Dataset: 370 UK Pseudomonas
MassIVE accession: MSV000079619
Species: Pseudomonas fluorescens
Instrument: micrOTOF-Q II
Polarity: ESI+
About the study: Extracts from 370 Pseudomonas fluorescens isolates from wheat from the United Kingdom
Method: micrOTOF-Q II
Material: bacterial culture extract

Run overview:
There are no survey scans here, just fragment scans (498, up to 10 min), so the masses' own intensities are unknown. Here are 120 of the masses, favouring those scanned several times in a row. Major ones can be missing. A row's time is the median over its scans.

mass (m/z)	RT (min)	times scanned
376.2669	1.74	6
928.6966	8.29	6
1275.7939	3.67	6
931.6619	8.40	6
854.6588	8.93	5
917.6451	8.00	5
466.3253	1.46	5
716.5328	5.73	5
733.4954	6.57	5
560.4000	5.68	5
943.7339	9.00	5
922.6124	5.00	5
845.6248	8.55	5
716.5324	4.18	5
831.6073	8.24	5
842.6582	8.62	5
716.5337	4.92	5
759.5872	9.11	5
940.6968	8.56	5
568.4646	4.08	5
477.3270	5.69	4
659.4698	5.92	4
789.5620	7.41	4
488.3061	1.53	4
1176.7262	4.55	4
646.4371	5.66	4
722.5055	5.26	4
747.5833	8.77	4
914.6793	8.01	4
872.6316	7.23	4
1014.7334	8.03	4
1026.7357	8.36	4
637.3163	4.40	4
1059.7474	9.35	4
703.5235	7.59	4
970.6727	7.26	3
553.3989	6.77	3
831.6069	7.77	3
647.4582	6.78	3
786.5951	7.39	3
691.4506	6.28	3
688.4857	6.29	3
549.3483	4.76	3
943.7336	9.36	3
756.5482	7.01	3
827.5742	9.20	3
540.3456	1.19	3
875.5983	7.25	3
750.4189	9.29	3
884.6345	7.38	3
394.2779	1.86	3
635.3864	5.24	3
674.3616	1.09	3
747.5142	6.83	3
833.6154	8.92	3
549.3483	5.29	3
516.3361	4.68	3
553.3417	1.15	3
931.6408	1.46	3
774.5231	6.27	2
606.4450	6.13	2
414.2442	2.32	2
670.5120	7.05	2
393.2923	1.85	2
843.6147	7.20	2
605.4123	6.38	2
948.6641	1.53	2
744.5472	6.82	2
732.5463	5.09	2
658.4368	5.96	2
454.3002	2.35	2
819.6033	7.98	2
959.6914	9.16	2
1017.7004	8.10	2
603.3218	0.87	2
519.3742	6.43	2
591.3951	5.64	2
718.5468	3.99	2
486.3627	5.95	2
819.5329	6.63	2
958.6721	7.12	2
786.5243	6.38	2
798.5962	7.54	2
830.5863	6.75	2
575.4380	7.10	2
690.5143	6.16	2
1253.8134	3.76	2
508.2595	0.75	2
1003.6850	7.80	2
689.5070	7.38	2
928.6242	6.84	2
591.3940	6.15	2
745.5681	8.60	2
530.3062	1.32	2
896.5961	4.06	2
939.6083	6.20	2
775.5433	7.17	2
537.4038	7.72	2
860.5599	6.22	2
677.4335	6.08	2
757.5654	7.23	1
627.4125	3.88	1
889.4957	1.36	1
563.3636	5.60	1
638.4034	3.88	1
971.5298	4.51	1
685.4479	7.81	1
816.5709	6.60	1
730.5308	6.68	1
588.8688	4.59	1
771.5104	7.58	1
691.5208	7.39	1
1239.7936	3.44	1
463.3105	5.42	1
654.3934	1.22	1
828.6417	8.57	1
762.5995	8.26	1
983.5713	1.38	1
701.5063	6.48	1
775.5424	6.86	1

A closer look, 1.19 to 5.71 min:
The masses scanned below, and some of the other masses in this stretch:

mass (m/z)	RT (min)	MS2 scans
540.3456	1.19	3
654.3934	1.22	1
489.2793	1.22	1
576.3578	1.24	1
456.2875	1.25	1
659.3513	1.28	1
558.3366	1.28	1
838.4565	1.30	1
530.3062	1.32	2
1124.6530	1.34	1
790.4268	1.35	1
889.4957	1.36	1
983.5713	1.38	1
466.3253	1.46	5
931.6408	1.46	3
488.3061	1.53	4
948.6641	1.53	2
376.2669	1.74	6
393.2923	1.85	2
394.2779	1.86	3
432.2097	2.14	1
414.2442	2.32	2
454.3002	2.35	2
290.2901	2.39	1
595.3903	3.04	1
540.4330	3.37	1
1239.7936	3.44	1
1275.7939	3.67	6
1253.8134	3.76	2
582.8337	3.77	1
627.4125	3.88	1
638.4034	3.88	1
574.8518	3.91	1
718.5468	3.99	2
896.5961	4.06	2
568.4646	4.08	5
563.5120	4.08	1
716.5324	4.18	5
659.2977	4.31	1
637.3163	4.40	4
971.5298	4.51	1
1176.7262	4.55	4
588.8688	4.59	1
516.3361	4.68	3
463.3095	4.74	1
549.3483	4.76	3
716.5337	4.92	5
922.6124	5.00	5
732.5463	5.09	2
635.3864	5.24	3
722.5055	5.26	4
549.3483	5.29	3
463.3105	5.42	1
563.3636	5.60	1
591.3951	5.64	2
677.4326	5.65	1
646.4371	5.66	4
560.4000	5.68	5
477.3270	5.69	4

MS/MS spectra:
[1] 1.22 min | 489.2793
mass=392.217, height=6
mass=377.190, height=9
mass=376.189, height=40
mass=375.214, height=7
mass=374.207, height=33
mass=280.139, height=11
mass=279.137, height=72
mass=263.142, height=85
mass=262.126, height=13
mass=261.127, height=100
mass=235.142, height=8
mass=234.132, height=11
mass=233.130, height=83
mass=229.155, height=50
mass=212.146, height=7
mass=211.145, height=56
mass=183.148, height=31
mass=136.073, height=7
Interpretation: Tentative formulas, best first: C27H41N2O4S+ 0.30.

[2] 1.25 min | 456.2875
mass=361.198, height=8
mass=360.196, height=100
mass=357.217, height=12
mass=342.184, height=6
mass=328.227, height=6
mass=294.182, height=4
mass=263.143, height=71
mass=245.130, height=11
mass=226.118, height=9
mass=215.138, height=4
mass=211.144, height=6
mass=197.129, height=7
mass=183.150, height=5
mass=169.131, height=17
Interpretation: Tentative composition C21H38N5O6+. This spectrum alone may not be enough to confirm it.
Assigned peaks:
  183.150 C10H19N2O+
  197.129 C10H17N2O2+
  211.144 C11H19N2O2+
  215.138 C10H19N2O3+
  226.118 C10H16N3O3+
  342.184 C19H24N3O3+
  360.196 C19H26N3O4+

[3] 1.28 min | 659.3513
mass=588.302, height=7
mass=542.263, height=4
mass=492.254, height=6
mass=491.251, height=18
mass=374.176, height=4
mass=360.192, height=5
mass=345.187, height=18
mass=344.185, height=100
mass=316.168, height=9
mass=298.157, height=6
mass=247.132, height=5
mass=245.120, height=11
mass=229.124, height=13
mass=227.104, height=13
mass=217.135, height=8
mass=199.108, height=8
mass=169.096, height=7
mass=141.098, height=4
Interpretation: Tentative formulas, best first: C40H48N2NaO5+ 0.12.

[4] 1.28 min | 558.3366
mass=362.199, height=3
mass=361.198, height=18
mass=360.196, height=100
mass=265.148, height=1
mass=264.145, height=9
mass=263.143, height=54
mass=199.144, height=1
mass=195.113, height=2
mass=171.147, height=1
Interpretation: Tentatively CC(C)C(N)C(=O)NC(C(=O)N1CCCC1C(=O)N1CCCC1C(=O)NC(Cc1ccccc1)C(=O)O)C(C)C or a related isomer (C29H43N5O6, [M+H]+). Class: Polypeptides.
Assigned peaks:
  263.143 C19H19O+
  360.196 C19H26N3O4+

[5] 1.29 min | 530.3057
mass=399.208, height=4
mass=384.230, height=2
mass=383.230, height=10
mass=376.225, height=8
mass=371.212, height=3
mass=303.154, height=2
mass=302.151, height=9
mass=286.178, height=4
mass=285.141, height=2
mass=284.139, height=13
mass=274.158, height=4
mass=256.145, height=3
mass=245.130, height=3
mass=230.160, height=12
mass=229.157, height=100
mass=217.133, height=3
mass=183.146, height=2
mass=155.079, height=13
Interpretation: Tentatively CCC(C)C(NC(=O)C1CCCN1C(=O)CNC(=O)C1CCCN1C(=O)C(N)Cc1ccccc1)C(=O)O or a related isomer (C27H39N5O6, [M+H]+). Class: Polypeptides.
Assigned peaks:
  274.158 C20H20N+
  284.139 C16H18N3O2+
  302.151 C16H20N3O3+
  399.208 C26H27N2O2+
Structure candidates for C27H39N5O6 [M+H]+, most likely first:
  CCC(C)C(NC(=O)C1CCCN1C(=O)CNC(=O)C1CCCN1C(=O)C(N)Cc1ccccc1)C(=O)O (0.36)
  CC(C)CC(NC(=O)C1CCCN1C(=O)CNC(=O)C1CCCN1C(=O)C(N)Cc1ccccc1)C(=O)O (in silico) (0.08)
  CCC(C)C(NC(=O)C1CCCN1C(=O)C(Cc1ccccc1)NC(=O)C1CCCN1C(=O)CN)C(=O)O (0.04)
  other (0.52)

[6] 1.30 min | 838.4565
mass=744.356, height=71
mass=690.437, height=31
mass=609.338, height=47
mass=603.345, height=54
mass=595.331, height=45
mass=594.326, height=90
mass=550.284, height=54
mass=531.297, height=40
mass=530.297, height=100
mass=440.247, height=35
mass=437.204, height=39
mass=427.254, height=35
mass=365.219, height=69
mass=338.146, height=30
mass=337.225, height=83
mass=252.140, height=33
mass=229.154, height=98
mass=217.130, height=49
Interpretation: Likely formula C41H59N9O10 ([M+H]+, ion C41H60N9O10+). This scan alone may not settle the call.
Assigned peaks:
  217.130 C8H17N4O3+
Structure candidates for C41H59N9O10 [M+H]+, most likely first:
  CCC(C)C(NC(=O)C1CCCN1C(=O)CNC(=O)C1CCCN1C(=O)C(Cc1ccccc1)NC(=O)C1CCCN1)C(=O)N1CCCC1C(=O)NC(CC(N)=O)C(=O)O (0.37)
  CC(C)CC(NC(=O)C1CCCN1C(=O)CNC(=O)C1CCCN1C(=O)C(Cc1ccccc1)NC(=O)C1CCCN1)C(=O)N1CCCC1C(=O)NC(CC(N)=O)C(=O)O (in silico) (0.03)
  other (0.60)

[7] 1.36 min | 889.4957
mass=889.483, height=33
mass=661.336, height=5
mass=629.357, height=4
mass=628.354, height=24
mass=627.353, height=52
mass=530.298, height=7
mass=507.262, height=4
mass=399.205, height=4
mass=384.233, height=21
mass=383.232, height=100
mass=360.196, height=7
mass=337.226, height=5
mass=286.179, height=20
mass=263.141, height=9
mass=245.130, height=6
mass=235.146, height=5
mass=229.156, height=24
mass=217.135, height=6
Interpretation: Likely formula C46H64N8O10 ([M+H]+, ion C46H65N8O10+).
Assigned peaks:
  217.135 C13H17N2O+
  889.483 precursor
Structure candidates for C46H64N8O10 [M+H]+, most likely first:
  CCC(C)C(NC(=O)C1CCCN1C(=O)CNC(=O)C1CCCN1C(=O)C(Cc1ccccc1)NC(=O)C1CCCN1C(=O)C(Cc1ccc(O)cc1)NC(=O)C(N)C(C)C)C(=O)O (0.17)
  other (0.83)

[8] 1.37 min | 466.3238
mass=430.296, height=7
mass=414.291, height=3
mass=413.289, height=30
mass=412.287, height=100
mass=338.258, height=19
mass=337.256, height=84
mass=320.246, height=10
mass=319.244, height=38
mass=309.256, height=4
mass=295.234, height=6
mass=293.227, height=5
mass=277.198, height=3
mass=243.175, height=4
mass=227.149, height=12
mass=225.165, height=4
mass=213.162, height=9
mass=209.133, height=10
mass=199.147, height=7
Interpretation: Tentatively glycocholic acid, CC(CCC(=O)NCC(=O)O)C1CCC2C3C(O)CC4CC(O)CCC4(C)C3CC(O)C12C (C26H43NO6, [M+H]+). Class: Steroids and steroid derivatives.
Assigned peaks:
  199.147 C15H19+
  209.133 C16H17+
  213.162 C16H21+
  243.175 C17H23O+
  319.244 C24H31+
  412.287 C26H38NO3+ (loss of 3 H2O)
  430.296 C26H40NO4+ (loss of 2 H2O)
Structure candidates for C26H43NO6 [M+H]+, most likely first:
  glycocholic acid, CC(CCC(=O)NCC(=O)O)C1CCC2C3C(O)CC4CC(O)CCC4(C)C3CC(O)C12C (0.57)
  CC(CCC(=O)NCC(=O)O)C1CCC2C3(O)CCC4CC(O)CCC4(C)C3CC(O)C12C (0.06)
  other (0.37)

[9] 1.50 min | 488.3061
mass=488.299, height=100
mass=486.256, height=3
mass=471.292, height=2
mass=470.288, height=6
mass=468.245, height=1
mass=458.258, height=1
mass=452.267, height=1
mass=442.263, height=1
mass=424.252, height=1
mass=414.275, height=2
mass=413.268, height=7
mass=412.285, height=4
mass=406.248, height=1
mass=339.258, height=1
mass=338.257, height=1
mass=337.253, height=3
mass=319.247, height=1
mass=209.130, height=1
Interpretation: Comes out with scan 8, and together they fit one molecule, C26H43NO6, as [M+H]+ there and [M+Na]+ here. Tentatively glycocholic acid, CC(CCC(=O)NCC(=O)O)C1CCC2C3C(O)CC4CC(O)CCC4(C)C3CC(O)C12C (C26H43NO6, [M+Na]+). Class: Steroids and steroid derivatives.
Assigned peaks:
  319.247 C17H35O5+
  470.288 C26H41NNaO5+ (loss of H2O)
  488.299 precursor
Structure candidates for C26H43NO6 [M+Na]+, most likely first:
  glycocholic acid, CC(CCC(=O)NCC(=O)O)C1CCC2C3C(O)CC4CC(O)CCC4(C)C3CC(O)C12C (0.61)
  CC(CCC(=O)NCC(=O)O)C1CCC2C3(O)CCC4CC(O)CCC4(C)C3CC(O)C12C (0.04)
  other (0.35)

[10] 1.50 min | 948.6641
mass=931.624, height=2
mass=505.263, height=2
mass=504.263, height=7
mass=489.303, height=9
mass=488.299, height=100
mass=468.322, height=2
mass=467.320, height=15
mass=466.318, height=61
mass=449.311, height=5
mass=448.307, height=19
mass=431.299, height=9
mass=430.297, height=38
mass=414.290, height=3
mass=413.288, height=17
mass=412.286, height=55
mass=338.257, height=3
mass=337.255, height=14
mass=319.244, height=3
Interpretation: Elutes with scan 8, and together they fit one molecule, C26H43NO6, as [M+H]+ there and [2M+NH4]+ here. Tentatively glycocholic acid, CC(CCC(=O)NCC(=O)O)C1CCC2C3C(O)CC4CC(O)CCC4(C)C3CC(O)C12C or a related isomer (C26H43NO6, [2M+NH4]+). This ion alone may not settle the call.
Assigned peaks:
  430.297 C26H40NO4+

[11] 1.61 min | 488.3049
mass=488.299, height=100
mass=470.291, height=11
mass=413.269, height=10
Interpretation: This mass peaks at the same time as that of scan 8, and the two masses fit one molecule, C26H43NO6, as [M+H]+ there and [M+Na]+ here. Tentatively glycocholic acid, CC(CCC(=O)NCC(=O)O)C1CCC2C3C(O)CC4CC(O)CCC4(C)C3CC(O)C12C (C26H43NO6, [M+Na]+). Class: Steroids and steroid derivatives. This ion alone may not settle the call.
Assigned peaks:
  470.291 C26H41NNaO5+ (loss of H2O)
  488.299 precursor

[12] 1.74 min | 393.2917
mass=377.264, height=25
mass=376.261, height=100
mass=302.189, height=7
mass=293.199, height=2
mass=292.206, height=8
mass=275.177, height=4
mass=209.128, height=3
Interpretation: Tentatively CC(C)(C)C(=O)Nc1cc(NC(=O)C(C)(C)C)cc(NC(=O)C(C)(C)C)c1 (C21H33N3O3, [M+NH4]+). Class: Benzene and substituted derivatives.
Assigned peaks:
  376.261 C21H34N3O3+ (loss of NH3)
Structure candidates for C21H33N3O3 [M+NH4]+, most likely first:
  CC(C)(C)C(=O)Nc1cc(NC(=O)C(C)(C)C)cc(NC(=O)C(C)(C)C)c1 (0.66)
  N-[3,5-bis(2-methylbutanoylamino)phenyl]-2-methylbutanamide, CCC(C)C(=O)Nc1cc(NC(=O)C(C)CC)cc(NC(=O)C(C)CC)c1 (0.05)
  other (0.29)

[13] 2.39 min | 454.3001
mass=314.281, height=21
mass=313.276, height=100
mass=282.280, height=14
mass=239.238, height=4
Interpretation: Probably LPE 16:0, C21H44NO7P, as [M+H]+.
Assigned peaks:
  282.280 C18H36NO+
  313.276 C19H37O3+

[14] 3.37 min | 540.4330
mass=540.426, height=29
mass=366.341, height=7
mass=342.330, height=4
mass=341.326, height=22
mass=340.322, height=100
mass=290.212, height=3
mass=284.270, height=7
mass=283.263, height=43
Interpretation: Likely formula C31H57NO6 ([M+H]+, ion C31H58NO6+). Class: Fatty Acyls.
Assigned peaks:
  283.263 C18H35O2+
  340.322 C21H42NO2+
  366.341 C23H44NO2+
  540.426 precursor
Structure candidates for C31H57NO6 [M+H]+, most likely first:
  CCCCCCCCCCCCCCCC(=O)OCCN1C(C)(C)CC(OC(=O)CCC(=O)O)CC1(C)C (in silico) (0.23)
  other (0.77)

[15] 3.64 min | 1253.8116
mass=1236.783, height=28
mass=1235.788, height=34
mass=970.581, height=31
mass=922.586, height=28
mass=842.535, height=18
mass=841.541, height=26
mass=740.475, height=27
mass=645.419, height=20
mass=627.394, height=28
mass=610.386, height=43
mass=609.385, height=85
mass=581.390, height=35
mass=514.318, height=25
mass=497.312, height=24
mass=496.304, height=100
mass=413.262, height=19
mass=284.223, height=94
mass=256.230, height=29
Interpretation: Neutral losses: NH3 to 1236.783, H2O to 1235.788.

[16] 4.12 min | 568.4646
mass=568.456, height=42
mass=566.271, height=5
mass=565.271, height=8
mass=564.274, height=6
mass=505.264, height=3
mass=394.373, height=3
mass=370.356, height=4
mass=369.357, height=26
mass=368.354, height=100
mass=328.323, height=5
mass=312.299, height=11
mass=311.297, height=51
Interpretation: Likely formula C33H61NO6 ([M+H]+, ion C33H62NO6+).
Assigned peaks:
  311.297 C20H39O2+
  328.323 C20H42NO2+
  368.354 C23H46NO2+
  568.456 precursor
Structure candidates for C33H61NO6 [M+H]+, most likely first:
  CCCCCCCCCCCCCCCCCC(=O)OCCN1C(C)(C)CC(OC(=O)CCC(=O)O)CC1(C)C (in silico) (0.22)
  other (0.78)

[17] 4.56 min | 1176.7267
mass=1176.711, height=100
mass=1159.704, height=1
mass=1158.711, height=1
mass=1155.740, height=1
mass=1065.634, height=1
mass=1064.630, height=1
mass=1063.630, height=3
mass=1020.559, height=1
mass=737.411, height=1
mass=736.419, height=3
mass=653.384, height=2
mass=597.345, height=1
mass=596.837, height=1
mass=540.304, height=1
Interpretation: Neutral losses: NH3 to 1159.704, H2O to 1158.711.

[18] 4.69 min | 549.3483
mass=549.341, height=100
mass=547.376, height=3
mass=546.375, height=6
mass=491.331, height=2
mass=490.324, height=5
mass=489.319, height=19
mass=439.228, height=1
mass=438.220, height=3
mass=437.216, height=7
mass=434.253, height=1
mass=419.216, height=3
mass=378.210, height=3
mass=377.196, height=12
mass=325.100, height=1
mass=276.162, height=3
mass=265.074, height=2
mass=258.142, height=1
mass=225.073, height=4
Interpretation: Tentative composition C29H50NaO8+.
Assigned peaks:
  377.196 C19H30NaO6+
  437.216 C21H34NaO8+
  489.319 C27H46NaO6+ (loss of C2H4O2)
  549.341 precursor

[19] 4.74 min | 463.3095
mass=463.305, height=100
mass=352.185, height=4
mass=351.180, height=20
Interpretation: Tentative composition C25H44NaO6+. This scan alone may not settle the call.
Assigned peaks:
  351.180 C17H28NaO6+
  463.305 precursor

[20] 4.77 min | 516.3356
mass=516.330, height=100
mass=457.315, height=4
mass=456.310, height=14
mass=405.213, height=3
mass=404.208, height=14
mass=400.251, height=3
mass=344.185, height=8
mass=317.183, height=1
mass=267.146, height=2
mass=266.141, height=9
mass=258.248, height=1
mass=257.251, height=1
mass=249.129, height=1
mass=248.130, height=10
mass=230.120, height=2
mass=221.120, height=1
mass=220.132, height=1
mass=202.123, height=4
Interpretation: Likely formula C28H47NO6 ([M+Na]+, ion C28H47NNaO6+).
Assigned peaks:
  202.123 C13H16NO+
  248.130 C14H18NO3+
  249.129 C18H17O+
  266.141 C14H20NO4+
  344.185 C18H27NNaO4+
  404.208 C20H31NNaO6+
  456.310 C26H43NNaO4+ (loss of C2H4O2)
  516.330 precursor

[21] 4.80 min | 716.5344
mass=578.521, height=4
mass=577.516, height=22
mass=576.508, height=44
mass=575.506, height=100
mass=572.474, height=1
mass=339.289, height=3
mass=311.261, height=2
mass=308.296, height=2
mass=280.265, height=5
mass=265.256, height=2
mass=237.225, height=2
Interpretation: Tentative formulas, best first: C39H74NO10+ 0.12.

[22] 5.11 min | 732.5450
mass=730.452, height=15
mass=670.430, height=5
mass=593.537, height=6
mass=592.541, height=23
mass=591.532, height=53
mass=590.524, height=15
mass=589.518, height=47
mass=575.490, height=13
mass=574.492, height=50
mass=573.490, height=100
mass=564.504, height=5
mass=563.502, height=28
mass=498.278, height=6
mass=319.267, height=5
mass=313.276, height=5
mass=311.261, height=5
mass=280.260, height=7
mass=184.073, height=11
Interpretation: Tentative formulas, best first: C43H74NO8+ 0.25.

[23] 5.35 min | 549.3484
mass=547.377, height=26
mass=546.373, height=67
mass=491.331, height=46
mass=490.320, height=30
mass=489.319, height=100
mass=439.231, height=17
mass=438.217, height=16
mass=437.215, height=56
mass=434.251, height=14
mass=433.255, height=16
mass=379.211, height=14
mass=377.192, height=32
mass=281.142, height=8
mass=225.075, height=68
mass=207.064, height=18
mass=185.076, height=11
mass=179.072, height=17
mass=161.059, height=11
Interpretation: Tentative composition C29H50NaO8+.
Assigned peaks:
  179.072 C10H11O3+
  377.192 C19H30NaO6+
  433.255 C23H38NaO6+
  437.215 C21H34NaO8+
  489.319 C27H46NaO6+ (loss of C2H4O2)

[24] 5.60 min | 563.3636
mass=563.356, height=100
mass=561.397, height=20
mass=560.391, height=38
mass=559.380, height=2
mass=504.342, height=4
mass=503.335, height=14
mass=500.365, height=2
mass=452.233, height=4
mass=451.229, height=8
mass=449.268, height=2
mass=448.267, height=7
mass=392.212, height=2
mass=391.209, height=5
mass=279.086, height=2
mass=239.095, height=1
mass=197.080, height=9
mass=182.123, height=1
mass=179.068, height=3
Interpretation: Likely formula C30H52O8 ([M+Na]+, ion C30H52NaO8+).

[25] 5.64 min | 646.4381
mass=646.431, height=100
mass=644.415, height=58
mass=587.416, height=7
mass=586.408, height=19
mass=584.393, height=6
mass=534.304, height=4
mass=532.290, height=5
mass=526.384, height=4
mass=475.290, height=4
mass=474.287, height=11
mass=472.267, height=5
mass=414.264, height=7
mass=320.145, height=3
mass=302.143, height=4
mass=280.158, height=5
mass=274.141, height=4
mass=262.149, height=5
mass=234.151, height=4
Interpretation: Tentative composition C35H61NNaO8+. This scan alone may not settle the call.

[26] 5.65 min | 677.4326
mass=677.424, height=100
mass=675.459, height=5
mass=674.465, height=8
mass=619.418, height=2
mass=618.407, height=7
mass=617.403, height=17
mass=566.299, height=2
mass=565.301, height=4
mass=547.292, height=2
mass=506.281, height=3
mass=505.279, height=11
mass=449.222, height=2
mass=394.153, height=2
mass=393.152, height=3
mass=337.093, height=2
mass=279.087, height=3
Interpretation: Tentative composition C36H62NaO10+.
Assigned peaks:
  393.152 C18H26NaO8+
  505.279 C26H42NaO8+
  547.292 C28H44NaO9+
  565.301 C28H46NaO10+
  617.403 C34H58NaO8+ (loss of C2H4O2)
  677.424 precursor

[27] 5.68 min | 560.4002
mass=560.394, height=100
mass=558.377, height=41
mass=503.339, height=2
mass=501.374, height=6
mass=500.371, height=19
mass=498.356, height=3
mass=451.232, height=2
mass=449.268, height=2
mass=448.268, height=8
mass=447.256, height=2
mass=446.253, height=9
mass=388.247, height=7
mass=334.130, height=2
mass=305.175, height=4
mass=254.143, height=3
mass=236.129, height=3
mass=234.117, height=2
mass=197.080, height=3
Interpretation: Tentative composition C31H55NNaO6+. This scan alone may not settle the call.

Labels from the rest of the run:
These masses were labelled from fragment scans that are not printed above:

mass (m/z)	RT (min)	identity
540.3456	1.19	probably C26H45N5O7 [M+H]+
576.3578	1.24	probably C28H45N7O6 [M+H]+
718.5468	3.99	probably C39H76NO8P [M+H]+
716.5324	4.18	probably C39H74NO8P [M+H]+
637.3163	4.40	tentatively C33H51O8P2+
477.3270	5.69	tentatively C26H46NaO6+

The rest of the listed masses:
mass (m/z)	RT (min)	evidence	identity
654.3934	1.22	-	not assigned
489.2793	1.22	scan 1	not assigned
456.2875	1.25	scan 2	tentatively C21H38N5O6+
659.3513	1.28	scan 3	not assigned
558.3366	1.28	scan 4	tentatively CC(C)C(N)C(=O)NC(C(=O)N1CCCC1C(=O)N1CCCC1C(=O)NC(Cc1ccccc1)C(=O)O)C(C)C or an isomer, C29H43N5O6 [M+H]+
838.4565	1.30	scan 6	probably C41H59N9O10 [M+H]+
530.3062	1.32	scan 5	tentatively CCC(C)C(NC(=O)C1CCCN1C(=O)CNC(=O)C1CCCN1C(=O)C(N)Cc1ccccc1)C(=O)O or an isomer, C27H39N5O6 [M+H]+
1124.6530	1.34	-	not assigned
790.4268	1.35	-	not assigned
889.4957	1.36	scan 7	probably C46H64N8O10 [M+H]+
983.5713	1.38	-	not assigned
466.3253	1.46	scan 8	tentatively glycocholic acid, C26H43NO6 [M+H]+
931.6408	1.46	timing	probably [2M+H]+ of the molecule that gives 466.3253 (tentatively glycocholic acid)
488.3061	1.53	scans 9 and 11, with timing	probably [M+Na]+ of the molecule that gives 466.3253 (tentatively glycocholic acid)
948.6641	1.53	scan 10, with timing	probably [2M+NH4]+ of the molecule that gives 466.3253 (tentatively glycocholic acid)
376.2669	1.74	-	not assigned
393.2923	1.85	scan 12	tentatively CC(C)(C)C(=O)Nc1cc(NC(=O)C(C)(C)C)cc(NC(=O)C(C)(C)C)c1, C21H33N3O3 [M+NH4]+, usually a lab contaminant
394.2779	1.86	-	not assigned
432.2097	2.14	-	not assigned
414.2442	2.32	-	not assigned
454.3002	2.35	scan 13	likely LPE 16:0, C21H44NO7P [M+H]+
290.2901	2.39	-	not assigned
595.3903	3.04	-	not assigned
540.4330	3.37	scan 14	probably C31H57NO6 [M+H]+
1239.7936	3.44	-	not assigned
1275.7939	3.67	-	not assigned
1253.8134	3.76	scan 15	not assigned
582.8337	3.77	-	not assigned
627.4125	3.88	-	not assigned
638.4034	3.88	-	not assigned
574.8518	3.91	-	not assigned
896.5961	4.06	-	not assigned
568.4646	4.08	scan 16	probably C33H61NO6 [M+H]+
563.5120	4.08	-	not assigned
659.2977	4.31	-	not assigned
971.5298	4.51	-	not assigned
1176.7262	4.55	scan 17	not assigned
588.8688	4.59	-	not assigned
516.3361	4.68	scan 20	probably C28H47NO6 [M+Na]+
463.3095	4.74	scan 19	tentatively C25H44NaO6+
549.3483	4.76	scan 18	tentatively C29H50NaO8+
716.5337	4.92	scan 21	not assigned
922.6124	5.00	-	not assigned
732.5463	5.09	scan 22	not assigned
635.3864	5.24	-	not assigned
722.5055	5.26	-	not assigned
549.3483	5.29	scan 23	tentatively C29H50NaO8+
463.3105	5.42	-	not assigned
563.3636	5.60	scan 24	probably C30H52O8 [M+Na]+
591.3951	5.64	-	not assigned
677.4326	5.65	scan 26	tentatively C36H62NaO10+
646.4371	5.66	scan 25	tentatively C35H61NNaO8+
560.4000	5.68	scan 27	tentatively C31H55NNaO6+

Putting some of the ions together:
- At 1.46 min, 4 masses probably come from one molecule, tentatively glycocholic acid (C26H43NO6): 466.3253 [M+H]+, 488.3061 [M+Na]+, 931.6408 [2M+H]+ and 948.6641 [2M+NH4]+.